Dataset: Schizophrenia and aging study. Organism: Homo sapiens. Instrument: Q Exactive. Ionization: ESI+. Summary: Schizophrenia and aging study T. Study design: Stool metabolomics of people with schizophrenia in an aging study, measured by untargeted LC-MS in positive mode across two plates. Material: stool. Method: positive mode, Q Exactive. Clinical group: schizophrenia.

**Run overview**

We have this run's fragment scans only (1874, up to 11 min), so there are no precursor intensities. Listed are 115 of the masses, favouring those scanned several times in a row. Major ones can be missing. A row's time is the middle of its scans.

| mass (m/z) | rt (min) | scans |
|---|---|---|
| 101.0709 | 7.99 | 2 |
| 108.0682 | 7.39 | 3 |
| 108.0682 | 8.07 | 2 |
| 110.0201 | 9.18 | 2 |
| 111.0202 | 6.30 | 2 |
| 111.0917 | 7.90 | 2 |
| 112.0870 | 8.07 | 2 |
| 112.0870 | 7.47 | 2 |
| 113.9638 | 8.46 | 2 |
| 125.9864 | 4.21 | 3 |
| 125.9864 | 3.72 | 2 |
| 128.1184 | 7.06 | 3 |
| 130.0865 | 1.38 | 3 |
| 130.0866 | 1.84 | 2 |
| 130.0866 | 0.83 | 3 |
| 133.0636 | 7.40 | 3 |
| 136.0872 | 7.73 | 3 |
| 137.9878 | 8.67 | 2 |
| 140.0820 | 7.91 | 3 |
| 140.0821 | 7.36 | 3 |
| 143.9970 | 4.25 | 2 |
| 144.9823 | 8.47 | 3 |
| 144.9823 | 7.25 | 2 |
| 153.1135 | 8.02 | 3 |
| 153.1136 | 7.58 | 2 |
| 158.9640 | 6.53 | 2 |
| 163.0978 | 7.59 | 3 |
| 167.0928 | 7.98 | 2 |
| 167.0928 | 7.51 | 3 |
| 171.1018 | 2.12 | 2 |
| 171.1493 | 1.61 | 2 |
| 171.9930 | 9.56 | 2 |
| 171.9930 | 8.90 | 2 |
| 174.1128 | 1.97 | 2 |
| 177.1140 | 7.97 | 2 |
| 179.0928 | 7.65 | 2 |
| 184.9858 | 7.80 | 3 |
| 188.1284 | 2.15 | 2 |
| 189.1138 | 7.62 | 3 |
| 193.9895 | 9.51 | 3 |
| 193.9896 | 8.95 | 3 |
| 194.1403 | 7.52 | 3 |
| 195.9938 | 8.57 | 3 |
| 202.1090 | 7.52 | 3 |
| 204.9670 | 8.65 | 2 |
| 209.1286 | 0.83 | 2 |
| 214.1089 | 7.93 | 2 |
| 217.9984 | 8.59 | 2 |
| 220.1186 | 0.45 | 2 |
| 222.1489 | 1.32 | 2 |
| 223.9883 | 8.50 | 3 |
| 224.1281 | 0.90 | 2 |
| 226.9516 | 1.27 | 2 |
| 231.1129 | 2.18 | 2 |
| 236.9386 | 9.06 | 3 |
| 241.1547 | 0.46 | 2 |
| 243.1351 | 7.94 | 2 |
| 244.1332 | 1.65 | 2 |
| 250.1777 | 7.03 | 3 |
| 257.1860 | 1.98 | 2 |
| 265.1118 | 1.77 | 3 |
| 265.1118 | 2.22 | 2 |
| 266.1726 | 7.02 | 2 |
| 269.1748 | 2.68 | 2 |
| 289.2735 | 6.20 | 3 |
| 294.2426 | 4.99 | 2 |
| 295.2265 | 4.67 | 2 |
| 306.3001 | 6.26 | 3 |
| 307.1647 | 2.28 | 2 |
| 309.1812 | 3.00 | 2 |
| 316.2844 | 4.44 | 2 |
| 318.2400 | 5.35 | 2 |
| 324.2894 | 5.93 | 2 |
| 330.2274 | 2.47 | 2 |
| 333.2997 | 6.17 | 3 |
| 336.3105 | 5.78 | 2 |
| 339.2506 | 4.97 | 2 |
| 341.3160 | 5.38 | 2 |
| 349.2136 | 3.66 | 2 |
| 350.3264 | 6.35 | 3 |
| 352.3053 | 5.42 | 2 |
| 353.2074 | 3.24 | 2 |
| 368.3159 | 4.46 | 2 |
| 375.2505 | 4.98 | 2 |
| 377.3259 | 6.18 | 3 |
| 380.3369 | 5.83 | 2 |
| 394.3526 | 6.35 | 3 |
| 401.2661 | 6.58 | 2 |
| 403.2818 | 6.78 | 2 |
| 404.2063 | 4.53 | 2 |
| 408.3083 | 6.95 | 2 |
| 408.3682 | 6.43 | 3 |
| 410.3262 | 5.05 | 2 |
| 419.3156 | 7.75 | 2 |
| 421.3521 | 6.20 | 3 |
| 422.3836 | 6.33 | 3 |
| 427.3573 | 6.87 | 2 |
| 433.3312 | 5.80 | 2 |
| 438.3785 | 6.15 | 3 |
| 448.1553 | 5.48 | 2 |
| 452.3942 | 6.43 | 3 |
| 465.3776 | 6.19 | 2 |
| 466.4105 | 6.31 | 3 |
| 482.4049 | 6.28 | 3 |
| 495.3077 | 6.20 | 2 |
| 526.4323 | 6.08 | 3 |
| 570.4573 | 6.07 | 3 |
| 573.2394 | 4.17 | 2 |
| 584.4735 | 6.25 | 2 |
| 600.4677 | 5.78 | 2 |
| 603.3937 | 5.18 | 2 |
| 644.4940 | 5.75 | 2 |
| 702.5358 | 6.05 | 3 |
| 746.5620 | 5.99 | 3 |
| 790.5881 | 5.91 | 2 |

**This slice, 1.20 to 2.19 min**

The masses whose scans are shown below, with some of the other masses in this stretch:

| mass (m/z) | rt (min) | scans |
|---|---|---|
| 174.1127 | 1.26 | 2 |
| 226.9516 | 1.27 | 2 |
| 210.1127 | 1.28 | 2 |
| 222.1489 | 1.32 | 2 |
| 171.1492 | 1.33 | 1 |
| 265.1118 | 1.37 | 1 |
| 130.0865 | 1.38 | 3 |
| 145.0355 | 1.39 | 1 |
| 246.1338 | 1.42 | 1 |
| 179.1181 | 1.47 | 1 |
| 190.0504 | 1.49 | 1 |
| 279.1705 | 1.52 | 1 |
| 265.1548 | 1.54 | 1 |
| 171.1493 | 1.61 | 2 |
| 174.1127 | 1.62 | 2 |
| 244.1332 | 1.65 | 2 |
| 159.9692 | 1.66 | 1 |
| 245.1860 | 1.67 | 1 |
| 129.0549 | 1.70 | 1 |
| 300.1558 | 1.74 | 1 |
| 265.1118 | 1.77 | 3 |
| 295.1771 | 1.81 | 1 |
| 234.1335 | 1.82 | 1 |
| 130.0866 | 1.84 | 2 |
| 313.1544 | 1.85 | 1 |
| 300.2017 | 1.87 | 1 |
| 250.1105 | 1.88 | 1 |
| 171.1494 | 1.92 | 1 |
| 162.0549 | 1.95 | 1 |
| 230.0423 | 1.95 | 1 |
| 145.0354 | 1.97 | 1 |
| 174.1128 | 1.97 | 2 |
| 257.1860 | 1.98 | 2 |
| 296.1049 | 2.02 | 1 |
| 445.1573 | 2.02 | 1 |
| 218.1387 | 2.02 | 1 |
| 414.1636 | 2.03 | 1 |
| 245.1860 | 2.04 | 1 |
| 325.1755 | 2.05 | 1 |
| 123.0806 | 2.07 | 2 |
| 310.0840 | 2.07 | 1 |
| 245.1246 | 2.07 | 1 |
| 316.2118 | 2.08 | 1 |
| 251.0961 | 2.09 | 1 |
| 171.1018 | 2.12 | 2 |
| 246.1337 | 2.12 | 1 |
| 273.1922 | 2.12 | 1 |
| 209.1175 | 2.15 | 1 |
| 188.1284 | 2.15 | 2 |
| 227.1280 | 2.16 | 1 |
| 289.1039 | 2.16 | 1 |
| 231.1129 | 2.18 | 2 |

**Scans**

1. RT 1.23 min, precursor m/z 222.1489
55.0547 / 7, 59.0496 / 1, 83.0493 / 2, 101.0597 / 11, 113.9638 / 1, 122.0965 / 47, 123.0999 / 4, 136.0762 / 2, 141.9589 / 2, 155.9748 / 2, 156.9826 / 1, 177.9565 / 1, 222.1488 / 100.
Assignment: Ion formula C13H20NO2+; adduct and structure open. (p = 1.00).
Structure candidates for C13H20NO2 [M]+, most likely first: Cc1cc(C)[n+](CCCCC(=O)O)c(C)c1 (in silico) (14%); none of these (86%)
Annotated peaks: 222.1488 C13H20NO2+ (precursor); 136.0762 C8H10NO+ loss of C5H10O; 122.0965 C8H12N+; 101.0597 C5H9O2+; 83.0493 C5H7O+; 55.0547 C4H7+

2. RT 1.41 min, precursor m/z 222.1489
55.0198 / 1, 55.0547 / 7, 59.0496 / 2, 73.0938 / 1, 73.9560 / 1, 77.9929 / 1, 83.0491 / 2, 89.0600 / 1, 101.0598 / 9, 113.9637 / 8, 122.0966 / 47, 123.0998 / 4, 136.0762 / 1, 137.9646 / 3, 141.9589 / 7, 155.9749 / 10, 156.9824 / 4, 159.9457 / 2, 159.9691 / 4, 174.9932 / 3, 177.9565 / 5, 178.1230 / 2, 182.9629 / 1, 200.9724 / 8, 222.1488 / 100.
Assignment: Ion formula C13H20NO2+; adduct and structure open. (p = 0.98).
Annotated peaks: 222.1488 C13H20NO2+ (precursor); 122.0966 C8H12N+; 101.0598 C5H9O2+; 83.0491 C5H7O+; 55.0547 C4H7+

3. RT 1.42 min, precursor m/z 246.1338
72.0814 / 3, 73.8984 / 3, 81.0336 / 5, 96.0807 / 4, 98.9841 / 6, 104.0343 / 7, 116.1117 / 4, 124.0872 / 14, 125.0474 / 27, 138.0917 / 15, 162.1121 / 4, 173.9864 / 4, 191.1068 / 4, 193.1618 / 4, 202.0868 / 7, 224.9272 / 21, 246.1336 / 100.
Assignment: Tentative composition C11H20NO5+. Another ion of the same compound would help confirm this.

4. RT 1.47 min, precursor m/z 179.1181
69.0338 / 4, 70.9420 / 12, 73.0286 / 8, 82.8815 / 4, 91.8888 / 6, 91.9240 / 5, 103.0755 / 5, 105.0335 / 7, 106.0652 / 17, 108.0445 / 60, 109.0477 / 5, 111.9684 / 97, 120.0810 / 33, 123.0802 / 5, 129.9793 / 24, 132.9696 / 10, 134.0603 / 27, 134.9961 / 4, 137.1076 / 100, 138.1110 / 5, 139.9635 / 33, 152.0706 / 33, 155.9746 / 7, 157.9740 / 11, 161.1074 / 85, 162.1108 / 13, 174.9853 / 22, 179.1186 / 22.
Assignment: Ion formula C10H15N2O+; adduct and structure open. (p = 0.99).
Annotated peaks: 179.1186 C10H15N2O+ (precursor); 161.1074 C10H13N2+ loss of H2O; 137.1076 C8H13N2+ loss of C2H2O; 134.0603 C8H8NO+ loss of C2H7N; 123.0802 C8H11O+ loss of C2H4N2; 120.0810 C8H10N+ loss of C2H5NO; 108.0445 C6H6NO+ loss of C4H9N; 106.0652 C7H8N+ loss of C3H7NO; 105.0335 C7H5O+ loss of C3H10N2; 69.0338 C4H5O+

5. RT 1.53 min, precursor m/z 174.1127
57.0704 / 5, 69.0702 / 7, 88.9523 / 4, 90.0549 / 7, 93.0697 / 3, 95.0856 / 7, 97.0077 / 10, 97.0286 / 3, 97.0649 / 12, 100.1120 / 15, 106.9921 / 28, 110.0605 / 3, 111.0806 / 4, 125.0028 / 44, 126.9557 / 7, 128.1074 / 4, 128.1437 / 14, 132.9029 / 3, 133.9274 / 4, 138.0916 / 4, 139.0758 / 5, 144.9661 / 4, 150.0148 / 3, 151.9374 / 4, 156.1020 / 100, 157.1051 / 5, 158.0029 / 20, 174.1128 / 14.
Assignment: Ion formula C8H16NO3+; adduct and structure open. (p = 0.95).
Annotated peaks: 174.1128 C8H16NO3+ (precursor); 156.1020 C8H14NO2+ loss of H2O; 139.0758 C8H11O2+ loss of H2O + NH3; 138.0916 C8H12NO+ loss of 2 H2O; 100.1120 C6H14N+ loss of C2H2O3; 97.0649 C6H9O+ loss of C2H7NO2; 95.0856 C7H11+ loss of CH5NO3; 90.0549 C3H8NO2+ loss of C5H8O; 69.0702 C5H9+; 57.0704 C4H9+

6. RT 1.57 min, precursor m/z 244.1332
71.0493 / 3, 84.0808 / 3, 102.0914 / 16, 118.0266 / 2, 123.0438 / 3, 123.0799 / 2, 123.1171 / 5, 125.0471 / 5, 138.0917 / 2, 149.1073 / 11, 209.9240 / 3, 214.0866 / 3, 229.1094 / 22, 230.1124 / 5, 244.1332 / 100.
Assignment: Ion formula C15H18NO2+; adduct and structure open. (p = 0.98).
Structure candidates for C15H17NO2 [M+H]+, most likely first: 4-methoxy-N-(4-methoxyphenyl)-N-methylaniline, COc1ccc(N(C)c2ccc(OC)cc2)cc1 (12%); none of these (88%)
Annotated peaks: 244.1332 C15H18NO2+ (precursor); 229.1094 C14H15NO2+•; 214.0866 C13H12NO2+ loss of C2H6; 138.0917 C8H12NO+; 125.0471 C6H7NO2+•; 123.1171 C9H15+; 123.0799 C8H11O+; 123.0438 C7H7O2+; 102.0914 C5H12NO+; 84.0808 C5H10N+; 71.0493 C4H7O+

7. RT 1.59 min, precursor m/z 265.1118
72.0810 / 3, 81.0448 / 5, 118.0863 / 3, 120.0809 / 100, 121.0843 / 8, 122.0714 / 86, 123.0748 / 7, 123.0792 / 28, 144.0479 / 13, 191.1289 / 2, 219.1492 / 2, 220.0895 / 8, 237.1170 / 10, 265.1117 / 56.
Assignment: Ion formula C12H17N4OS+; adduct and structure open. (p = 1.00). Class: Diazines.
Annotated peaks: 265.1117 C12H17N4OS+ (precursor); 237.1170 C11H17N4S+ loss of CO; 220.0895 C11H14N3S+ loss of CH3NO; 144.0479 C6H10NOS+; 123.0792 C6H9N3+•; 122.0714 C6H8N3+; 120.0809 C8H10N+; 81.0448 C4H5N2+

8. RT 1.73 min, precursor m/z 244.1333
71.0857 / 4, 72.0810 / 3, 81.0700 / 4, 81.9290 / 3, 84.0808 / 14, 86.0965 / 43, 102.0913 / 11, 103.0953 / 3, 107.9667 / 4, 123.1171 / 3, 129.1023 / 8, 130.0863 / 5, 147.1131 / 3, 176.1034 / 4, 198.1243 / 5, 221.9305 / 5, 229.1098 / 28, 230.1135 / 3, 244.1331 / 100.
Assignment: Ion formula C15H18NO2+; adduct and structure open. (p = 0.99).
Annotated peaks: 244.1331 C15H18NO2+ (precursor); 229.1098 C14H15NO2+•; 130.0863 C6H12NO2+; 123.1171 C9H15+; 102.0913 C5H12NO+; 86.0965 C5H12N+; 84.0808 C5H10N+; 81.0700 C6H9+; 72.0810 C4H10N+; 71.0857 C5H11+

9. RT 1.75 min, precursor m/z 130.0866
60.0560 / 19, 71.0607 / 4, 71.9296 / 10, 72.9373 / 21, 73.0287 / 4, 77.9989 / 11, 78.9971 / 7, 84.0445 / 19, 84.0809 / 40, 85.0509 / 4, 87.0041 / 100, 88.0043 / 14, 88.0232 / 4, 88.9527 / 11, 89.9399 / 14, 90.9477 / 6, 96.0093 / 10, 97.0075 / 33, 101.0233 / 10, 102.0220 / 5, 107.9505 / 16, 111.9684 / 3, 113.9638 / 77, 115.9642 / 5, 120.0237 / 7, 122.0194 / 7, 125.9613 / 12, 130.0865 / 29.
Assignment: Ion C6H12NO2+, likely [M+H]+ of C6H11NO2; structure open. Some main peaks are unassigned, so the spectrum may be mixed.

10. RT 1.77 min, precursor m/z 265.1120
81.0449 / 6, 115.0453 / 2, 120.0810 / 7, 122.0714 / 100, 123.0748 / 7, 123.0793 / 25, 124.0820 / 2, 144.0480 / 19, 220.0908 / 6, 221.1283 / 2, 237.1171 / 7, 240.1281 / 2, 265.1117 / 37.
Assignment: Ion formula C12H17N4OS+; adduct and structure open. (p = 1.00). Class: Diazines.
Annotated peaks: 265.1117 C12H17N4OS+ (precursor); 237.1171 C11H17N4S+ loss of CO; 220.0908 C11H14N3S+ loss of CH3NO; 144.0480 C6H10NOS+; 123.0793 C6H9N3+•; 122.0714 C6H8N3+; 120.0810 C8H10N+; 81.0449 C4H5N2+

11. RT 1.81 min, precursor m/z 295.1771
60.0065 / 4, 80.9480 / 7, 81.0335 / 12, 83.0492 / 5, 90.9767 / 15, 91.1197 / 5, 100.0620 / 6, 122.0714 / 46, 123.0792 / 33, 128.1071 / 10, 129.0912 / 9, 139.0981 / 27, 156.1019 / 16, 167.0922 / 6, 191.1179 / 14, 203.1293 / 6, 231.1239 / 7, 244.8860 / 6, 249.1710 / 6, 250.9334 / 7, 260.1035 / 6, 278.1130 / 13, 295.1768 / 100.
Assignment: Mass differences fit CH2O2 to 249.1710. Small ions: 156.1019 C8H14NO2+, 139.0981 C6H11N4+, 129.0912 C7H13O2+, 128.1071 C7H14NO+, 122.0714 C6H8N3+, 83.0492 C5H7O+, 81.0335 C5H5O+. Candidate ion formulas, none certain: C14H23N4O3+ 0.19. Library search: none.

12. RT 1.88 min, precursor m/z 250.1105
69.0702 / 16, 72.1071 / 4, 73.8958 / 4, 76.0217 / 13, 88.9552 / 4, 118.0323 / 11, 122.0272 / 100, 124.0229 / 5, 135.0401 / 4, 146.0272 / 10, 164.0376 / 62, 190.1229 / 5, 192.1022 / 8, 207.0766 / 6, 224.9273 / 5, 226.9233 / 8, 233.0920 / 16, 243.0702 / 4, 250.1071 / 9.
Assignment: Ion C10H20NO4S+, likely [M+H]+ of C10H19NO4S; structure open. (p = 0.94).
Structure candidates for C10H19NO4S [M+H]+, most likely first: N-acetylfelinine*, CC(=O)NC(CSC(C)(C)CCO)C(=O)O (17%); CC(=O)NC(CSCCC(C)(C)O)C(=O)O (4%); none of these (79%)
Annotated peaks: 164.0376 C5H10NO3S+ loss of C5H10O; 146.0272 C5H8NO2S+; 122.0272 C3H8NO2S+; 118.0323 C4H8NOS+; 76.0217 C2H6NS+; 69.0702 C5H9+

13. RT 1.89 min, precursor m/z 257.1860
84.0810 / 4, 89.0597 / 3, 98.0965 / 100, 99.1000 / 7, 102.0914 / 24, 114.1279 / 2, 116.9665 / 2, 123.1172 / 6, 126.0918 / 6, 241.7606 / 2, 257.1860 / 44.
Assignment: Ion C13H25N2O3+, likely [M+H]+ of C13H24N2O3; structure open. (p = 0.80). Class: Carboxylic acids and derivatives.
Structure candidates for C13H24N2O3 [M+H]+, most likely first: 3-methyl-2-(3-piperidin-1-ylpropanoylamino)butanoic acid, CC(C)C(NC(=O)CCN1CCCCC1)C(=O)O (11%); 4-methyl-2-[(2-piperidin-1-ylacetyl)amino]pentanoic acid, CC(C)CC(NC(=O)CN1CCCCC1)C(=O)O (8%); 3-methyl-2-[(2-piperidin-1-ylacetyl)amino]pentanoic acid, CCC(C)C(NC(=O)CN1CCCCC1)C(=O)O (6%); CCC(C)C(NC(=O)C1CCCCN1C)C(=O)O (3%); none of these (72%)
Annotated peaks: 257.1860 C13H25N2O3+ (precursor); 126.0918 C7H12NO+; 123.1172 C9H15+; 102.0914 C5H12NO+; 98.0965 C6H12N+

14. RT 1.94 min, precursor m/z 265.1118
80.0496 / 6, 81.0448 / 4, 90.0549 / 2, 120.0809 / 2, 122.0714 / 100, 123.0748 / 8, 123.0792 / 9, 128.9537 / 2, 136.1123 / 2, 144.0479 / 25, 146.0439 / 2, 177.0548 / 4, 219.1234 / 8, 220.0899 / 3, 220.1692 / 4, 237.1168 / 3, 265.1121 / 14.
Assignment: Ion formula C12H17N4OS+; adduct and structure open. (p = 1.00). Class: Diazines.
Annotated peaks: 265.1121 C12H17N4OS+ (precursor); 219.1234 C11H15N4O+ loss of CH2S; 144.0479 C6H10NOS+; 122.0714 C6H8N3+; 81.0448 C4H5N2+; 80.0496 C5H6N+

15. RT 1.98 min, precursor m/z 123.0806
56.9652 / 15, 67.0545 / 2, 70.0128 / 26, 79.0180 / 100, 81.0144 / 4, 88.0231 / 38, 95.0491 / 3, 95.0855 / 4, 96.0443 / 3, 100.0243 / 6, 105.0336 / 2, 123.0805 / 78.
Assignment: Ion C8H11O+, likely [M+H]+ of C8H10O; structure open. (p = 0.98).
Annotated peaks: 123.0805 C8H11O+ (precursor); 79.0180 C5H3O+ loss of C3H8

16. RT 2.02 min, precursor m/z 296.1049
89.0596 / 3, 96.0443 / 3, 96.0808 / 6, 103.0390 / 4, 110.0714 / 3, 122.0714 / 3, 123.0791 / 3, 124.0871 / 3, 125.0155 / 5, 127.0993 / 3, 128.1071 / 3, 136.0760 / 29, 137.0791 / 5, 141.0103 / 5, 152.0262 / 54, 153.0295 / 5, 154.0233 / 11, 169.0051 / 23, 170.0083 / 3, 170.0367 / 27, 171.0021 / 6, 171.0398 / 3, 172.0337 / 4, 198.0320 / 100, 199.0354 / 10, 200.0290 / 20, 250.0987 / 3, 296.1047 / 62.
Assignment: Ion C15H19ClNO3+, likely [M+H]+ of C15H18ClNO3; structure open. (p = 0.94).
Annotated peaks: 296.1047 C15H19ClNO3+ (precursor); 198.0320 C9H9ClNO2+ loss of C6H10O; 170.0367 C8H9ClNO+; 169.0051 C8H6ClO2+; 152.0262 C8H7ClN+; 141.0103 C7H6ClO+; 136.0760 C8H10NO+; 125.0155 C7H6Cl+; 96.0808 C6H10N+

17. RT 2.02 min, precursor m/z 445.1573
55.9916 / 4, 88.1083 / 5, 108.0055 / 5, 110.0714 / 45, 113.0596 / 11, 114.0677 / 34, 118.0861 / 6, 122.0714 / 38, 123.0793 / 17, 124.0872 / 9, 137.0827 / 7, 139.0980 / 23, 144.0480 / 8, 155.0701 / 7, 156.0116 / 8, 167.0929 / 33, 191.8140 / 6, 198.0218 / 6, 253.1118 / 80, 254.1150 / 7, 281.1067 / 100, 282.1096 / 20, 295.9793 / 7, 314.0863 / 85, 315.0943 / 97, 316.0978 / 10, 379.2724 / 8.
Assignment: Small ions: 167.0929 C7H11N4O+, 155.0701 C8H11O3+, 139.0980 C6H11N4+, 137.0827 C6H9N4+, 124.0872 C6H10N3+, 122.0714 C6H8N3+, 118.0861 C5H12NO2+, 113.0596 C6H9O2+, 110.0714 C5H8N3+. Candidate ion formulas, none certain: C18H29N4O5S2+ 0.12. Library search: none.

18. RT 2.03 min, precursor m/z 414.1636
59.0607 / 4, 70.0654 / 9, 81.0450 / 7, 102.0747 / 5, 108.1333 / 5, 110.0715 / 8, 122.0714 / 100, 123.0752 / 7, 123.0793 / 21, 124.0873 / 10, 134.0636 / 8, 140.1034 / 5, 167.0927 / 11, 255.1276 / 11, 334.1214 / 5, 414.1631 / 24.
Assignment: Small ions: 167.0927 C7H11N4O+, 124.0873 C6H10N3+, 122.0714 C6H8N3+, 110.0715 C5H8N3+, 81.0450 C4H5N2+, 70.0654 C4H8N+. Formula: undetermined. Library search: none.

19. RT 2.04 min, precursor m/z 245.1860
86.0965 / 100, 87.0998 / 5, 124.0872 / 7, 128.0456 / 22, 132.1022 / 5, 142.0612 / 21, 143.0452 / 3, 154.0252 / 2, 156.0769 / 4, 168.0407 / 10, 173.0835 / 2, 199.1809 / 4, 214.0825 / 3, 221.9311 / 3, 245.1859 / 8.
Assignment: Ion C12H25N2O3+, likely [M+H]+ of C12H24N2O3; structure open. (p = 0.94). Class: Carboxylic acids and derivatives.
Structure candidates for C12H24N2O3 [M+H]+, most likely first: Leucylleucine, CC(C)CC(N)C(=O)NC(CC(C)C)C(=O)O (29%); H-Leu-Ile-OH, CCC(C)C(NC(=O)C(N)CC(C)C)C(=O)O (15%); H-Ile-Leu-OH, CCC(C)C(N)C(=O)NC(CC(C)C)C(=O)O (7%); Isoleucylisoleucine, CCC(C)C(N)C(=O)NC(C(=O)O)C(C)CC (4%); none of these (45%)
Annotated peaks: 245.1859 C12H25N2O3+ (precursor); 199.1809 C11H23N2O+ loss of CH2O2; 132.1022 C6H14NO2+; 86.0965 C5H12N+

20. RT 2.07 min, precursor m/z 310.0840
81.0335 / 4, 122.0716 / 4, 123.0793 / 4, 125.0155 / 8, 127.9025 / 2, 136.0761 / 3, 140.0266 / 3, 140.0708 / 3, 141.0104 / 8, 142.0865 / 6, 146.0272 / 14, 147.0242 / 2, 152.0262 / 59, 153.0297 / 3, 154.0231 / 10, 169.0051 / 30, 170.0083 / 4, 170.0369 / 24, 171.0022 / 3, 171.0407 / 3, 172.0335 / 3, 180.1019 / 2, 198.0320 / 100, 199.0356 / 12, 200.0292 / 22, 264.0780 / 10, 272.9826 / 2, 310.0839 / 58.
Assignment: Ion C15H17ClNO4+, likely [M+H]+ of C15H16ClNO4; structure open. (p = 0.95). Class: Carboxylic acids and derivatives.
Structure candidates for C15H16ClNO4 [M+H]+, most likely first: O=C(O)CC1=CCCN(C(C(=O)O)c2ccccc2Cl)C1 (in silico) (12%); O=C(O)CC1=CCN(C(C(=O)O)c2ccccc2Cl)CC1 (in silico) (3%); none of these (85%)
Annotated peaks: 310.0839 C15H17ClNO4+ (precursor); 264.0780 C14H15ClNO2+ loss of CH2O2; 198.0320 C9H9ClNO2+; 170.0369 C8H9ClNO+; 169.0051 C8H6ClO2+; 152.0262 C8H7ClN+; 142.0865 C7H12NO2+; 141.0104 C7H6ClO+; 125.0155 C7H6Cl+; 81.0335 C5H5O+

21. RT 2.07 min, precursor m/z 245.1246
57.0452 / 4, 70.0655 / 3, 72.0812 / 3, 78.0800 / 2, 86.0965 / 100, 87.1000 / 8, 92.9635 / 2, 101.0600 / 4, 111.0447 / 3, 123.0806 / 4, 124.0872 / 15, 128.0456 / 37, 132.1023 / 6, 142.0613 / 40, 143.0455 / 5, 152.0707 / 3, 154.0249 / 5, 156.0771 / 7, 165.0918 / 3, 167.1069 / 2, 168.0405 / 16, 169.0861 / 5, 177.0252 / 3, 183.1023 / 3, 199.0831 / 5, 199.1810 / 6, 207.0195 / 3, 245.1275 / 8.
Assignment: Small ions: 156.0771 C6H10N3O2+, 143.0455 C5H7N2O3+, 142.0613 C5H8N3O2+, 132.1023 C6H14NO2+, 124.0872 C6H10N3+, 86.0965 C5H12N+. Formula: undetermined. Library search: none.

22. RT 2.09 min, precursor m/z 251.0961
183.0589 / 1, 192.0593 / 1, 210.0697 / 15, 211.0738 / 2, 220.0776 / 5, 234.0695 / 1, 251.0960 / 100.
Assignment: Ion formula C11H15N4OS+; adduct and structure open. (p = 0.99).
Annotated peaks: 251.0960 C11H15N4OS+ (precursor); 220.0776 C10H12N4S+•; 210.0697 C9H12N3OS+ loss of C2H3N; 192.0593 C9H10N3S+ loss of C2H5NO; 183.0589 C8H11N2OS+ loss of C3H4N2

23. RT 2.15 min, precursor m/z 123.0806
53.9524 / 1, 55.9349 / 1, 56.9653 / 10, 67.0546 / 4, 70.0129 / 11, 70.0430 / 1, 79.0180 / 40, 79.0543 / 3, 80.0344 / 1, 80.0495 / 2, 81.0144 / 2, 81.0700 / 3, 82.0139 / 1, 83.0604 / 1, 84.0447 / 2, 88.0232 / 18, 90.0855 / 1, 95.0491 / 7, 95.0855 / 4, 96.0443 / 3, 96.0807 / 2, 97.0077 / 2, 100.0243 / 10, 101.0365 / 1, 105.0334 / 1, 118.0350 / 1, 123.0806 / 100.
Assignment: Ion C8H11O+, likely [M+H]+ of C8H10O; structure open. (p = 0.96).
Annotated peaks: 123.0806 C8H11O+ (precursor); 95.0855 C7H11+ loss of CO; 95.0491 C6H7O+ loss of C2H4; 81.0700 C6H9+ loss of C2H2O; 79.0543 C6H7+ loss of C2H4O; 79.0180 C5H3O+ loss of C3H8; 67.0546 C5H7+ loss of C3H4O

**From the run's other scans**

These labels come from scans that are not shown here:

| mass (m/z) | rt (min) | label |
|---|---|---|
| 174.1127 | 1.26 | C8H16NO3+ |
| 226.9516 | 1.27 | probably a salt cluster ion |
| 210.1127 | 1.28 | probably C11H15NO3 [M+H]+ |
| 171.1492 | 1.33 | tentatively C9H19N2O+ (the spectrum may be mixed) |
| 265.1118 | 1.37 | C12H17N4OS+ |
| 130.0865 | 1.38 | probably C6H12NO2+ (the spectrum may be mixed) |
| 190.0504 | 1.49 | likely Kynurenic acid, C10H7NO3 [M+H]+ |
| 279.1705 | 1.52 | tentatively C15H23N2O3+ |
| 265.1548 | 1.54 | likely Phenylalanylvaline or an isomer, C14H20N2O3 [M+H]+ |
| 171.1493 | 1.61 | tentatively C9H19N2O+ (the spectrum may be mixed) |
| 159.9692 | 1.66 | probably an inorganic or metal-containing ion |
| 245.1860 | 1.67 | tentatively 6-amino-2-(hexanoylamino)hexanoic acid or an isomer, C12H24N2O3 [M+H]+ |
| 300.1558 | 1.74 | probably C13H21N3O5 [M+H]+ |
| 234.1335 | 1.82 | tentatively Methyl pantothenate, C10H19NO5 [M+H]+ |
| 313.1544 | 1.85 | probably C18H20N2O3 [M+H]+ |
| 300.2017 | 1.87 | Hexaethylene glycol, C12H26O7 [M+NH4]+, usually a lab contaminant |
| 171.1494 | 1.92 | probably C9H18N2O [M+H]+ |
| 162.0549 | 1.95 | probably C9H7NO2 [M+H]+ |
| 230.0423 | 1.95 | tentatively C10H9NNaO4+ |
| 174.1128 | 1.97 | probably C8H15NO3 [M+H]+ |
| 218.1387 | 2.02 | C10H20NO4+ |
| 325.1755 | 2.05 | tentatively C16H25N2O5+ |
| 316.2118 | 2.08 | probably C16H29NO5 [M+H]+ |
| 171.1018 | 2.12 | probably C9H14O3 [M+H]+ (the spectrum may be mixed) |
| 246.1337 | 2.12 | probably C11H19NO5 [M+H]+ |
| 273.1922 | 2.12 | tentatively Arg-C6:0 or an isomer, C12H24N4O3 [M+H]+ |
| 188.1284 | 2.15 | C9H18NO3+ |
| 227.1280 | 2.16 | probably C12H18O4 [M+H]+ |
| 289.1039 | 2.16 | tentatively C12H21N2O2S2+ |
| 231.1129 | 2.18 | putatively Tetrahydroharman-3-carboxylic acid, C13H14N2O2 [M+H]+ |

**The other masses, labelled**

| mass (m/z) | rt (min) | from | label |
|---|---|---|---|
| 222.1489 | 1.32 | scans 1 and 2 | C13H20NO2+ |
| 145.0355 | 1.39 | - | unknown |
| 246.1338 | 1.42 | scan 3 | tentatively C11H20NO5+ |
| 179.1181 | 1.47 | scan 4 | C10H15N2O+ |
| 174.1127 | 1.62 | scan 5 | C8H16NO3+ |
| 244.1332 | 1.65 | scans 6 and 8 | C15H18NO2+ |
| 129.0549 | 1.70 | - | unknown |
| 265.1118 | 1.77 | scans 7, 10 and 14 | C12H17N4OS+ |
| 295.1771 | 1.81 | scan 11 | unknown |
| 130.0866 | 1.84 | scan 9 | probably C6H11NO2 [M+H]+ (the spectrum may be mixed) |
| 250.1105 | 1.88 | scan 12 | probably C10H19NO4S [M+H]+ |
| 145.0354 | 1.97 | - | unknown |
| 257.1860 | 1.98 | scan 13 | probably C13H24N2O3 [M+H]+ |
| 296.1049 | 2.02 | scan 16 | probably C15H18ClNO3 [M+H]+ |
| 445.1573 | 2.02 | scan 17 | unknown |
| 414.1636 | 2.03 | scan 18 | unknown |
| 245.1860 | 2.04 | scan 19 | probably C12H24N2O3 [M+H]+ |
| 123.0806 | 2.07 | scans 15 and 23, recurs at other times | probably C8H10O [M+H]+ (perhaps background, or a peak's tail) |
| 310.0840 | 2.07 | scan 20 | probably C15H16ClNO4 [M+H]+ |
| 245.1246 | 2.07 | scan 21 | unknown |
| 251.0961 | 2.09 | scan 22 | C11H15N4OS+ |
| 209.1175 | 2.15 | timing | probably [M+H-H2O]+ of the molecule that gives 227.1280 (C12H18O4) |

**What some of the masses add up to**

- At 2.16 min, 2 masses probably come from one molecule, C12H18O4: 227.1280 [M+H]+ and 209.1175 [M+H-H2O]+.